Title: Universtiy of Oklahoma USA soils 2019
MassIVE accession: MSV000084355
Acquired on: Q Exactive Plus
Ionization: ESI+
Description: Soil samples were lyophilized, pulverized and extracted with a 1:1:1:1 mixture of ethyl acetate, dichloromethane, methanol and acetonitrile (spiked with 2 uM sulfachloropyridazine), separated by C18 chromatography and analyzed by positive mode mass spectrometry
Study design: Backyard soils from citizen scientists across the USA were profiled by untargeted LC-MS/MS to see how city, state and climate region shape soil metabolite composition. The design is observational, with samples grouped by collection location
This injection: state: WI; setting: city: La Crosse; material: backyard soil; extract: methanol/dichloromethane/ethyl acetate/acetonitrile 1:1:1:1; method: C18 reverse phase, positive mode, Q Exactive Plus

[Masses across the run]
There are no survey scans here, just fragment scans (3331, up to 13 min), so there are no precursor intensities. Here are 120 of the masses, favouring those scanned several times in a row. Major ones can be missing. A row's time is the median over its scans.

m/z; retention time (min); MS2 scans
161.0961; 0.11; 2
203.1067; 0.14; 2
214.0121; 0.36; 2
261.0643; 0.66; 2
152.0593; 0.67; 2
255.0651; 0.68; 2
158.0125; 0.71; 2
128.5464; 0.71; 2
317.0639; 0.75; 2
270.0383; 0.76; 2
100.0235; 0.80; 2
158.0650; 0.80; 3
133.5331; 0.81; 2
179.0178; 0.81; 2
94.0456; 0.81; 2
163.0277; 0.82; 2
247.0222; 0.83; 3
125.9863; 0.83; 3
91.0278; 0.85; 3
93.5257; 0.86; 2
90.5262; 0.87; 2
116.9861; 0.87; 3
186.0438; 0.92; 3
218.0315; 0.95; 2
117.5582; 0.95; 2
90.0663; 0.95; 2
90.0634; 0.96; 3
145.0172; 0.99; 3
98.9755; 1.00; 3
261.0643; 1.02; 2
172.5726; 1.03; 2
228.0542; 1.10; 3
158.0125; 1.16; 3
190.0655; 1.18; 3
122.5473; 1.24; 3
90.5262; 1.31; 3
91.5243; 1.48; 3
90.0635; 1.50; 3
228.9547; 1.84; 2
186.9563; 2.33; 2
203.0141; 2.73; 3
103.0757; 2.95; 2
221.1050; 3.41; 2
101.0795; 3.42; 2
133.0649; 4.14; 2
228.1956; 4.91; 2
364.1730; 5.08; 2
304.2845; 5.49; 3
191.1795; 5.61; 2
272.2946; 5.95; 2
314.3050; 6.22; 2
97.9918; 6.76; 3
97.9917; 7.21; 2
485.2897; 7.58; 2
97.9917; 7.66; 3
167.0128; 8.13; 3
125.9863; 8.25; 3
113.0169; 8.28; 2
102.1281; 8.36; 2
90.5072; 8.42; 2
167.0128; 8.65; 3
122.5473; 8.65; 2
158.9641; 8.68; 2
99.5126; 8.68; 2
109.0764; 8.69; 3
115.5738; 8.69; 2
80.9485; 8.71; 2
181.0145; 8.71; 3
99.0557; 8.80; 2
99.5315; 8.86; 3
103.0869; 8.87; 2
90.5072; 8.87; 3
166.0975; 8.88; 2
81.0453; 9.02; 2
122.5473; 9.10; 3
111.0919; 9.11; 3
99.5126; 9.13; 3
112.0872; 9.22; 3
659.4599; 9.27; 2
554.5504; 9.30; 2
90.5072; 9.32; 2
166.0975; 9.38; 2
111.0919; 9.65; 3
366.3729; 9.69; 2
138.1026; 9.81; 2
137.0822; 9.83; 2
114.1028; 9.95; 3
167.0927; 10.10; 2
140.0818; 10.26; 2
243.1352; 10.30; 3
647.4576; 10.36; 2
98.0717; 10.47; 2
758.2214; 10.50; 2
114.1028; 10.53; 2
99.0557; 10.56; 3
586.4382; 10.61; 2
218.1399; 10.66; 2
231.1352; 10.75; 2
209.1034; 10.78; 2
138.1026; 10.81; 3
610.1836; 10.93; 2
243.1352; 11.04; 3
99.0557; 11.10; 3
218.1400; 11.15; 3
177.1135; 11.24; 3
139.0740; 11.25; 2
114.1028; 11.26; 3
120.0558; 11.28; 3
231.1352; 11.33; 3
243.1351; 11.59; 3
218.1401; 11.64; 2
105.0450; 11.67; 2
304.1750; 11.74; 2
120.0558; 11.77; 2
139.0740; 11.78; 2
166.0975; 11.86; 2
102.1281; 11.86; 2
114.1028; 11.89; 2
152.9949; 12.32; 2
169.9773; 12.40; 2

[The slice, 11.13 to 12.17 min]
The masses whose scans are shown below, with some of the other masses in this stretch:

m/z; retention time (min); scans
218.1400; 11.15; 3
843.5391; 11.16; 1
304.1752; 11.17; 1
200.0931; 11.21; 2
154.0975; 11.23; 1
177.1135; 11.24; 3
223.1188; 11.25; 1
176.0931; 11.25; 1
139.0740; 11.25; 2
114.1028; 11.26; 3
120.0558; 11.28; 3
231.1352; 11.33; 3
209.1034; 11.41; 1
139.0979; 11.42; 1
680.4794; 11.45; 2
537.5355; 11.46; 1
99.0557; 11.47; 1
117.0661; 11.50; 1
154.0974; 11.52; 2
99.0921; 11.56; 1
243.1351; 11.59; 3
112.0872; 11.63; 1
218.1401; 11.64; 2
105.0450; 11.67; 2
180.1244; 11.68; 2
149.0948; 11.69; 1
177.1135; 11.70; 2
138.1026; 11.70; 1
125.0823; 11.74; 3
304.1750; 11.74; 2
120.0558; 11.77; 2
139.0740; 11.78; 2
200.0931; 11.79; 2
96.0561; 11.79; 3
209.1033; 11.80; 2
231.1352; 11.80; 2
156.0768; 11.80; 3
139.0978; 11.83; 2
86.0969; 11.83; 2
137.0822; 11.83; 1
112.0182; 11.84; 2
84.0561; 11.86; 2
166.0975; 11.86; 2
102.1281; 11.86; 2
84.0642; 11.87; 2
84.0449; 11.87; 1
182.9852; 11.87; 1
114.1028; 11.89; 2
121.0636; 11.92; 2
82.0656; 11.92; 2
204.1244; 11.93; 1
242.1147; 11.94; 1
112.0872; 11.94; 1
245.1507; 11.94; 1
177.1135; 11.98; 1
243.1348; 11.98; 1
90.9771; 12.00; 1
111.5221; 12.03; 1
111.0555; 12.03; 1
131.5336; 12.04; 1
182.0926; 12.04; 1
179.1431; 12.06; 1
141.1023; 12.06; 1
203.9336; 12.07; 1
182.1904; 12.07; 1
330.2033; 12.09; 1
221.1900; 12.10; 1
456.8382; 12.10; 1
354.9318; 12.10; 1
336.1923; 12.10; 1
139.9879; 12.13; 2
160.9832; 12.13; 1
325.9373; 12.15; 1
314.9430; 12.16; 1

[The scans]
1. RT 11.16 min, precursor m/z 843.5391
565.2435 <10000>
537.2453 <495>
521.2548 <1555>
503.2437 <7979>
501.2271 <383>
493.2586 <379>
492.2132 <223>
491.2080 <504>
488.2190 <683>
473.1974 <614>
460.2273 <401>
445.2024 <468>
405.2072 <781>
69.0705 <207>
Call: Ion C53H71N4O5+, likely [M+H]+ of C53H70N4O5; structure open. Likely class: Tetrapyrroles and derivatives.
Chance of each structure for C53H70N4O5 [M+H]+:
0.39 Aristophyll-C, C=Cc1c(C)c2cc3nc(c4c5[nH]c(cc6nc(cc1[nH]2)C(C)=C6CC)c(C)c5C(=O)OC4=O)C(CCC(=O)OCC=C(C)CCCC(C)CCCC(C)CCCC(C)C)C3C
0.05 C=CC1=C(C)c2cc3[nH]c(c4c5[nH]c(cc6nc(cc1n2)C(C)=C6CC)c(C)c5C(=O)OC4=O)C(CCC(=O)OCC(C)=CCCC(C)CCCC(C)CCCC(C)CC)C3C
0.56 not listed
Peak formulas, by exact mass:
565.2435 C33H33N4O5+
521.2548 C32H33N4O3+
503.2437 C32H31N4O2+
491.2080 C30H27N4O3+
488.2190 C28H30N3O5+
473.1974 C30H25N4O2+
460.2273 C32H30NO2+

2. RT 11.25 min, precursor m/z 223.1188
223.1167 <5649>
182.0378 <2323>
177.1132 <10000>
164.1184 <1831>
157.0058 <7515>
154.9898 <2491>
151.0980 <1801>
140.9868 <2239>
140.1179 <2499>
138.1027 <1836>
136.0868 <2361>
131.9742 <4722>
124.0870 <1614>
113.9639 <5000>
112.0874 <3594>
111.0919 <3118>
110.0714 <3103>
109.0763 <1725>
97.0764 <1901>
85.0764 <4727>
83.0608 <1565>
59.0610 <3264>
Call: Precursor loses CH2O2 to 177.1132. By mass alone: 164.1184 C9H14N3+, 140.1179 C7H14N3+, 138.1027 C7H12N3+, 136.0868 C7H10N3+, 124.0870 C6H10N3+, 111.0919 C6H11N2+, 110.0714 C5H8N3+, 109.0763 C6H9N2+, 97.0764 C5H9N2+, 85.0764 C4H9N2+, 83.0608 C4H7N2+, 59.0610 C2H7N2+. Commonly read as 110.0714 (histidine immonium), though other structures fit. No formula scored well. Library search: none.

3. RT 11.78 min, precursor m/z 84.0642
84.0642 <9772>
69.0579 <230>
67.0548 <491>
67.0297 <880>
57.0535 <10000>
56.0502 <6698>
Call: Precursor loses HCN to 57.0535. No formula scored well. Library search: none.

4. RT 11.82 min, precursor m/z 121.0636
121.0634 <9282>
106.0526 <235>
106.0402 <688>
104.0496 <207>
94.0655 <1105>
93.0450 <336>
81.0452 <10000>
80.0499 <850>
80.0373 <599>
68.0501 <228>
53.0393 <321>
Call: By mass alone: 106.0402 C5H4N3+, 81.0452 C4H5N2+, 80.0499 C5H6N+. No formula scored well. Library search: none.

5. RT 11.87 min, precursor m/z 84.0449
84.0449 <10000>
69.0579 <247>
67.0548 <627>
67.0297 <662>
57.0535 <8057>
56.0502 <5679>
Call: Ion formula probably C4H6NO+. This spectrum alone may not be enough to confirm it.

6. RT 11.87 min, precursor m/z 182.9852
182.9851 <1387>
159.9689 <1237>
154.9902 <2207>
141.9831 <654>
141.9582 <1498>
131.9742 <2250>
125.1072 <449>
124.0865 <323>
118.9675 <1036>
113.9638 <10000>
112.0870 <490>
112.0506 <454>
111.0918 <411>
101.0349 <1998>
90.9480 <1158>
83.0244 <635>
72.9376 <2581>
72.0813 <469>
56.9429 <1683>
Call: Reads as inorganic or metal-containing ion.

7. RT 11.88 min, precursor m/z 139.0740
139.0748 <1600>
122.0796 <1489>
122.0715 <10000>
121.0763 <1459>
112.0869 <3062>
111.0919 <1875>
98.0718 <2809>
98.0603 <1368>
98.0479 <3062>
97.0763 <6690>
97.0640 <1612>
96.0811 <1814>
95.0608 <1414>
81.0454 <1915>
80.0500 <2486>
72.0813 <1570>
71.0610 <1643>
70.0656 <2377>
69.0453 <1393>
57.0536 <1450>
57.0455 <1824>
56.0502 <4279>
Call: Precursor loses C2H2O to 97.0640. By mass alone: 122.0715 C6H8N3+, 98.0603 C5H8NO+, 97.0763 C5H9N2+, 95.0608 C5H7N2+, 81.0454 C4H5N2+, 80.0500 C5H6N+, 72.0813 C4H10N+, 71.0610 C3H7N2+, 70.0656 C4H8N+, 69.0453 C3H5N2+. Commonly read as 70.0656 (proline immonium), though other structures fit. No formula scored well. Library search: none.

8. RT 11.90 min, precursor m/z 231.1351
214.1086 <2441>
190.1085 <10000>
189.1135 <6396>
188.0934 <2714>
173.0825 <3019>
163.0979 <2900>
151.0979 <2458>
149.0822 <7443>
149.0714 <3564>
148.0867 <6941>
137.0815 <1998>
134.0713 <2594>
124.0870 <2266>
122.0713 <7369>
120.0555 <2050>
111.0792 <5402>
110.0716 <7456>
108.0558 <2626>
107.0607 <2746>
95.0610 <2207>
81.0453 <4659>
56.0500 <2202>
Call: Precursor loses NH3 to 214.1086. Candidate ion formulas, none certain: C11H15N6+, score 0.71. Assuming C11H15N6+: peaks explained: 214.1086 C11H12N5+, 190.1085 C9H12N5+, 189.1135 C10H13N4+, 188.0934 C9H10N5+, 173.0825 C9H9N4+, 163.0979 C8H11N4+, 151.0979 C7H11N4+, 149.0822 C7H9N4+, 148.0867 C8H10N3+, 137.0815 C6H9N4+, 134.0713 C7H8N3+, 124.0870 C6H10N3+, 122.0713 C6H8N3+, 120.0555 C6H6N3+, 110.0716 C5H8N3+, 108.0558 C5H6N3+, 107.0607 C6H7N2+, 95.0610 C5H7N2+, 81.0453 C4H5N2+, 56.0500 C3H6N+. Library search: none.

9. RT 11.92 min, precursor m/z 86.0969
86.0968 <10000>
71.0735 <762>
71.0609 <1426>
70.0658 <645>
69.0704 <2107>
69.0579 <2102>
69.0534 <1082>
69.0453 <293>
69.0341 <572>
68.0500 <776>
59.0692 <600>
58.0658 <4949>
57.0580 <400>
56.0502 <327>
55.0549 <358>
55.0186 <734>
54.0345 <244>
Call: Ion C5H12N+, likely [M+H]+ of C5H11N; structure open.
Peak formulas, by exact mass:
86.0968 C5H12N+ (precursor)
70.0658 C4H8N+ (CH4 lost)
69.0704 C5H9+ (NH3 lost)
58.0658 C3H8N+ (C2H4 lost)
56.0502 C3H6N+ (C2H6 lost)
55.0549 C4H7+ (CH5N lost)

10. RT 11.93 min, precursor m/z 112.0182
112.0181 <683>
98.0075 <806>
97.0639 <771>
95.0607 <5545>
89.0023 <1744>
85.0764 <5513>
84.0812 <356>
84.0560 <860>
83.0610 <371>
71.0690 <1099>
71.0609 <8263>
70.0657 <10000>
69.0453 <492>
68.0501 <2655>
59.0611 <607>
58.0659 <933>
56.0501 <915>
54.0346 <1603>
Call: No formula scored well. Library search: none.

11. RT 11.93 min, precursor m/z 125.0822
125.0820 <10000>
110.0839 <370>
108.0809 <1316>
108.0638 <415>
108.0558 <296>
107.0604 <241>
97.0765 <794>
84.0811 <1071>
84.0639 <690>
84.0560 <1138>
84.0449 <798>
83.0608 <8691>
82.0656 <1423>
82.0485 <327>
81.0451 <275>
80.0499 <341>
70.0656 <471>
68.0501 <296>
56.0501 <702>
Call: Candidate ion formulas, none certain: C5H9N4+, score 0.68. If right, neutral C5H8N4, [M+H]+. Assuming C5H9N4+: peaks explained: 84.0560 C3H6N3+, 83.0608 C4H7N2+, 70.0656 C4H8N+, 56.0501 C3H6N+. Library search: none.

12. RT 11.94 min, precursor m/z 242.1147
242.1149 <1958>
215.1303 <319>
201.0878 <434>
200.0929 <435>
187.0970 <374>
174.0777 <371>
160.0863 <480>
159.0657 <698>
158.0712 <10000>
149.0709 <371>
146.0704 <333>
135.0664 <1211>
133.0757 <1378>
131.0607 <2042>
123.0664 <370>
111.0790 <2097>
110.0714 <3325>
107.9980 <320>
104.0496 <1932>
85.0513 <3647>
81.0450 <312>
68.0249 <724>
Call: Ion formula probably C11H12N7+.
Peak formulas, by exact mass:
242.1149 C11H12N7+ (precursor)
201.0878 C9H9N6+ (C2H3N lost)
200.0929 C10H10N5+ (CH2N2 lost)
160.0863 C9H10N3+ (C2H2N4 lost)
158.0712 C9H8N3+ (C2H4N4 lost)
135.0664 C6H7N4+
133.0757 C8H9N2+
131.0607 C8H7N2+
110.0714 C5H8N3+
104.0496 C7H6N+

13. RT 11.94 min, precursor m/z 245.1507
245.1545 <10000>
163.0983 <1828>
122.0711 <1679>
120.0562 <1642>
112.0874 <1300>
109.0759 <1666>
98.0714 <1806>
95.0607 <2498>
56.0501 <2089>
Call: Ion formula probably C12H17N6+.
Peak formulas, by exact mass:
163.0983 C8H11N4+ (C4H6N2 lost)
122.0711 C6H8N3+
120.0562 C6H6N3+
112.0874 C5H10N3+
109.0759 C6H9N2+
98.0714 C4H8N3+
95.0607 C5H7N2+
56.0501 C3H6N+

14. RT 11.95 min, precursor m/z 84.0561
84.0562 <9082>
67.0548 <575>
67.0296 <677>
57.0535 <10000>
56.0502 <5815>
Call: By mass alone: 67.0548 C5H7+, 67.0296 C3H3N2+, 56.0502 C3H6N+. No formula scored well. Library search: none.

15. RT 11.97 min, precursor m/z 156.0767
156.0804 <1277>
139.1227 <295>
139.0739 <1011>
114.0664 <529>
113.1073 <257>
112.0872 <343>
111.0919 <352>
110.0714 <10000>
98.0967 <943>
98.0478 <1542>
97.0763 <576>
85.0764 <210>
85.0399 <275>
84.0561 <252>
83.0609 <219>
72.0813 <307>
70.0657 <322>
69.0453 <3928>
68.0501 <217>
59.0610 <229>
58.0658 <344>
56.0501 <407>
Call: Ion C6H10N3O2+, likely [M+H]+ of C6H9N3O2; structure open.
Chance of each structure for C6H9N3O2 [M+H]+:
0.13 histidine, NC(Cc1c[nH]cn1)C(=O)O
0.07 3-(1-Pyrazolyl)-alanine, NC(Cn1cccn1)C(=O)O
0.07 2-(pyrazol-1-ylamino)propanoic acid, CC(Nn1cccn1)C(=O)O
0.73 not listed
Peak formulas, by exact mass:
139.0739 C6H9N3O+•
114.0664 C4H8N3O+ (C2H2O lost)
110.0714 C5H8N3+ (CH2O2 lost)
97.0763 C5H9N2+ (CHNO2 lost)
69.0453 C3H5N2+ (C3H5NO2 lost)
56.0501 C3H6N+

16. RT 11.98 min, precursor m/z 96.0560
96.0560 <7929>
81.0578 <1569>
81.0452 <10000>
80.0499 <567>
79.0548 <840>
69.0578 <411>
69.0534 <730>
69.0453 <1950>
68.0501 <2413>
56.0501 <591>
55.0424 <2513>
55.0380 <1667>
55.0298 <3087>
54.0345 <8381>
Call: Ion formula probably C4H6N3+.
Chance of each structure for C4H5N3 [M+H]+:
0.14 2-aminopyrimidine, Nc1ncccn1
0.86 not listed
Peak formulas, by exact mass:
96.0560 C4H6N3+ (precursor)
69.0453 C3H5N2+ (HCN lost)
56.0501 C3H6N+ (CN2 lost)
55.0298 C2H3N2+ (C2H3N lost)
54.0345 C3H4N+ (CH2N2 lost)

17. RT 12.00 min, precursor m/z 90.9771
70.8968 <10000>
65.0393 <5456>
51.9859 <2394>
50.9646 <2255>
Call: Reads as salt cluster ion.

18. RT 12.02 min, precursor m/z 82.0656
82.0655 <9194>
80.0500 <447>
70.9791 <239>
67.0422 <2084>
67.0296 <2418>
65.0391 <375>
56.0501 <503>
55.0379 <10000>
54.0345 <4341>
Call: Ion C5H8N+, likely [M+H]+ of C5H7N; structure open.

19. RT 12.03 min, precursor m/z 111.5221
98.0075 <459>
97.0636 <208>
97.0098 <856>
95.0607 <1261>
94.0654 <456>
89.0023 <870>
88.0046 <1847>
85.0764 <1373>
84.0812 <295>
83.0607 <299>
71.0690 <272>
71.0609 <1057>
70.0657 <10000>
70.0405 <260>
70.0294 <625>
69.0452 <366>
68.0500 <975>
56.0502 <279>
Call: No formula scored well. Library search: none.

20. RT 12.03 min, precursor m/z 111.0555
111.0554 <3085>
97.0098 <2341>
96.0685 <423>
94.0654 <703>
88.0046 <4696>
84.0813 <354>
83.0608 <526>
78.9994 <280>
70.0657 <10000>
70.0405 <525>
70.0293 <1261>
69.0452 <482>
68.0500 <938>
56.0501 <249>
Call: Composition C5H7N2O+; not identified further. Another ion of the same compound would help confirm this.

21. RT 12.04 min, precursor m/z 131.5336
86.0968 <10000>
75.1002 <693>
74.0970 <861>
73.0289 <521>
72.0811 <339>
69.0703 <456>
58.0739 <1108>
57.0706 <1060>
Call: No formula scored well. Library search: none.

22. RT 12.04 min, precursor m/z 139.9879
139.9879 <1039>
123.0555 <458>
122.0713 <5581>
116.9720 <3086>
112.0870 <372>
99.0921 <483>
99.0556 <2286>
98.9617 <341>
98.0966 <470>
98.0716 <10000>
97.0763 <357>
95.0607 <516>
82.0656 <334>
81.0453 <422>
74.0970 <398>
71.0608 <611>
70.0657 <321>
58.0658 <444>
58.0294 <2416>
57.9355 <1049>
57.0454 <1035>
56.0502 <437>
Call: No formula scored well. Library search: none.

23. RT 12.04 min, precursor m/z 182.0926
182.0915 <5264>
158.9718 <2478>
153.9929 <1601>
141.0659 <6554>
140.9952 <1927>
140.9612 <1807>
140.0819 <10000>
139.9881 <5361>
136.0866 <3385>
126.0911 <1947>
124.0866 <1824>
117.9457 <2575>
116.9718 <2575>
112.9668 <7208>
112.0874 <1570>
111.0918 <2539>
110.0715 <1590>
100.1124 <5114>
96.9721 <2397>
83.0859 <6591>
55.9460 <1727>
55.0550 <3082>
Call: Ion formula probably C8H12N3O2+.
Peak formulas, by exact mass:
182.0915 C8H12N3O2+ (precursor)
141.0659 C6H9N2O2+ (C2H3N lost)
140.0819 C6H10N3O+ (C2H2O lost)
136.0866 C7H10N3+ (CH2O2 lost)
126.0911 C7H12NO+ (CN2O lost)
124.0866 C6H10N3+ (C2H2O2 lost)
112.0874 C5H10N3+ (C3H2O2 lost)
111.0918 C6H11N2+ (C2HNO2 lost)
110.0715 C5H8N3+ (C3H4O2 lost)
83.0859 C6H11+ (C2HN3O2 lost)
55.0550 C4H7+

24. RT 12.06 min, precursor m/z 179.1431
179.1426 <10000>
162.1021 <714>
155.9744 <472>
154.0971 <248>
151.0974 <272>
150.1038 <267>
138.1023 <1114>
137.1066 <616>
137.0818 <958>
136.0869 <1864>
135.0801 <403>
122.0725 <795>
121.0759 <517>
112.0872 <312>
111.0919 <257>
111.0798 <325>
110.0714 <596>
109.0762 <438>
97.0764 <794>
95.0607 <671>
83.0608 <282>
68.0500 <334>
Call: Ion formula probably C12H19O+.

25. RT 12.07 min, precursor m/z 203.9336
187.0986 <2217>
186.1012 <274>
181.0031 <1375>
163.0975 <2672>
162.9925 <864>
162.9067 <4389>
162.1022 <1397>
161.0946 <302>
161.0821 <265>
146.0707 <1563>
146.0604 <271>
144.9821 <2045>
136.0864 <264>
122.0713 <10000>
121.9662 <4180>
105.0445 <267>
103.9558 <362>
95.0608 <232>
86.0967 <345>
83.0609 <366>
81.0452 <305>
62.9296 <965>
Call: Reads as inorganic or metal-containing ion. This scan alone may not settle the call.

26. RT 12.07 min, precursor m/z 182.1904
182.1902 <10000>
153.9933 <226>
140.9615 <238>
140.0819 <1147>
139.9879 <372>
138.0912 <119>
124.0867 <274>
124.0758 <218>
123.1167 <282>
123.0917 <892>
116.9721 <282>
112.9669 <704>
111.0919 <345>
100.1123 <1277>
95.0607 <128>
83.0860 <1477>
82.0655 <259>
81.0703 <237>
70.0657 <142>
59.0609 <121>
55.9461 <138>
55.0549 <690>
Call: Composition C12H24N+; not identified further.

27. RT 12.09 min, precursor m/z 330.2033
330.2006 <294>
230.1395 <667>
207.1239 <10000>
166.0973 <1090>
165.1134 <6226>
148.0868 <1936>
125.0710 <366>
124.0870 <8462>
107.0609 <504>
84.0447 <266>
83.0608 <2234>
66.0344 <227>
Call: By mass alone: 166.0973 C8H12N3O+, 124.0870 C6H10N3+, 107.0609 C6H7N2+, 83.0608 C4H7N2+. Candidate ion formulas, none certain: C16H24N7O+, score 0.10. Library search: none.

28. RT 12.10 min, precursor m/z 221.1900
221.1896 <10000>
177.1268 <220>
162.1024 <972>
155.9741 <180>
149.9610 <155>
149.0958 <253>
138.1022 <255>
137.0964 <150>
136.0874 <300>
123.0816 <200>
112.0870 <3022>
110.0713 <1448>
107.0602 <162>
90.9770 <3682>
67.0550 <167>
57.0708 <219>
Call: By mass alone: 57.0708 C4H9+. No formula scored well. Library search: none.

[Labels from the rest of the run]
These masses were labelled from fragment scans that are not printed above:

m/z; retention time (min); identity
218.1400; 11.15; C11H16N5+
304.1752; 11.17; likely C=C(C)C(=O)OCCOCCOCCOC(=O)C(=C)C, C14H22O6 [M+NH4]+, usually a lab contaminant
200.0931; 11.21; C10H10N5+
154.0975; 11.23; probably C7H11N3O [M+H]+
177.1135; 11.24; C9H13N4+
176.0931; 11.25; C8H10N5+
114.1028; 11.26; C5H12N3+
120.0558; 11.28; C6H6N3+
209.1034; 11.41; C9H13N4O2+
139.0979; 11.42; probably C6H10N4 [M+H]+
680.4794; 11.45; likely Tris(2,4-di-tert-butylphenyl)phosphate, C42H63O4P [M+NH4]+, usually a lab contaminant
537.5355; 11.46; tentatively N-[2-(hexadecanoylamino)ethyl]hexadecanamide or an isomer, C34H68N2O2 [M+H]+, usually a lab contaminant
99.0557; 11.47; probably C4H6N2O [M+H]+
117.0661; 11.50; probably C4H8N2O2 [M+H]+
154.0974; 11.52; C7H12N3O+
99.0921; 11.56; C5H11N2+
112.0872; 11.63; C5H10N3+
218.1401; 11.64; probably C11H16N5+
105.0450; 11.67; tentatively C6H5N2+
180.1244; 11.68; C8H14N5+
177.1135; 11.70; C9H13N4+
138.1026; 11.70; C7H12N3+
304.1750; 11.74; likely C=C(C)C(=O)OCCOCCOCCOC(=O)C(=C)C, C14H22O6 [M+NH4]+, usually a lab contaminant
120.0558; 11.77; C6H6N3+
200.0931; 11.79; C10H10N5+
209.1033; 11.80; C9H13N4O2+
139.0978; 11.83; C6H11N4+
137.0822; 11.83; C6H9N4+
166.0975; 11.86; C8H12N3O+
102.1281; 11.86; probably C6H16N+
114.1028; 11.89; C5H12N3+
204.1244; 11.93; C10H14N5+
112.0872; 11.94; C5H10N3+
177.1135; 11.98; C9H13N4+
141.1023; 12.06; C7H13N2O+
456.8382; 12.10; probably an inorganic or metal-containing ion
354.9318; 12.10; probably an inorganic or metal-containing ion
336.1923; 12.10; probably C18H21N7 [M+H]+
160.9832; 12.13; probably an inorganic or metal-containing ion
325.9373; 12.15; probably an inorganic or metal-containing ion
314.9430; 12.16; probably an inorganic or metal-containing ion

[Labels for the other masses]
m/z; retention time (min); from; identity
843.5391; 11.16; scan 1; probably C53H70N4O5 [M+H]+
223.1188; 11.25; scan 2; unknown
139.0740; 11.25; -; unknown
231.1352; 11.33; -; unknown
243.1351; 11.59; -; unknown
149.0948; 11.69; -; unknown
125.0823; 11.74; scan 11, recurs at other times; unknown (perhaps background, or a peak's tail)
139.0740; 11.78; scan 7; unknown
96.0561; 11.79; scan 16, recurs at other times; tentatively C4H6N3+ (perhaps background, or a peak's tail)
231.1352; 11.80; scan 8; unknown
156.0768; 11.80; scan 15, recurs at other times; probably C6H9N3O2 [M+H]+ (perhaps background, or a peak's tail)
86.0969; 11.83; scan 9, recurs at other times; probably C5H11N [M+H]+ (perhaps background, or a peak's tail)
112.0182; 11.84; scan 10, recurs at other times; unknown (perhaps background, or a peak's tail)
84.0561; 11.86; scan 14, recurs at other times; unknown (perhaps background, or a peak's tail)
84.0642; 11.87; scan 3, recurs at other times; unknown (perhaps background, or a peak's tail)
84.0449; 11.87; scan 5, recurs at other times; tentatively C4H6NO+ (perhaps background, or a peak's tail)
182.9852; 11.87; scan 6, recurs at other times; probably an inorganic or metal-containing ion (perhaps background, or a peak's tail)
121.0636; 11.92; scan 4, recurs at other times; unknown (perhaps background, or a peak's tail)
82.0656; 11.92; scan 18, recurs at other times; probably C5H7N [M+H]+ (perhaps background, or a peak's tail)
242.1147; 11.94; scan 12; tentatively C11H12N7+
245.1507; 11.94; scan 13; tentatively C12H17N6+
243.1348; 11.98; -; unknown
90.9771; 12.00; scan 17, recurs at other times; probably a salt cluster ion (perhaps background, or a peak's tail)
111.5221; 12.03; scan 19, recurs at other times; unknown (perhaps background, or a peak's tail)
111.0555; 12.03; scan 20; probably C5H7N2O+
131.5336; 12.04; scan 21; unknown
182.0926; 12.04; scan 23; tentatively C8H12N3O2+
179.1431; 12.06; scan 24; tentatively C12H19O+
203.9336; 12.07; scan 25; probably an inorganic or metal-containing ion
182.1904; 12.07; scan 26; probably C12H24N+
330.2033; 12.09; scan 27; unknown
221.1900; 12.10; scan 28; unknown
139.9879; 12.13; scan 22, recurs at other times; unknown (perhaps background, or a peak's tail)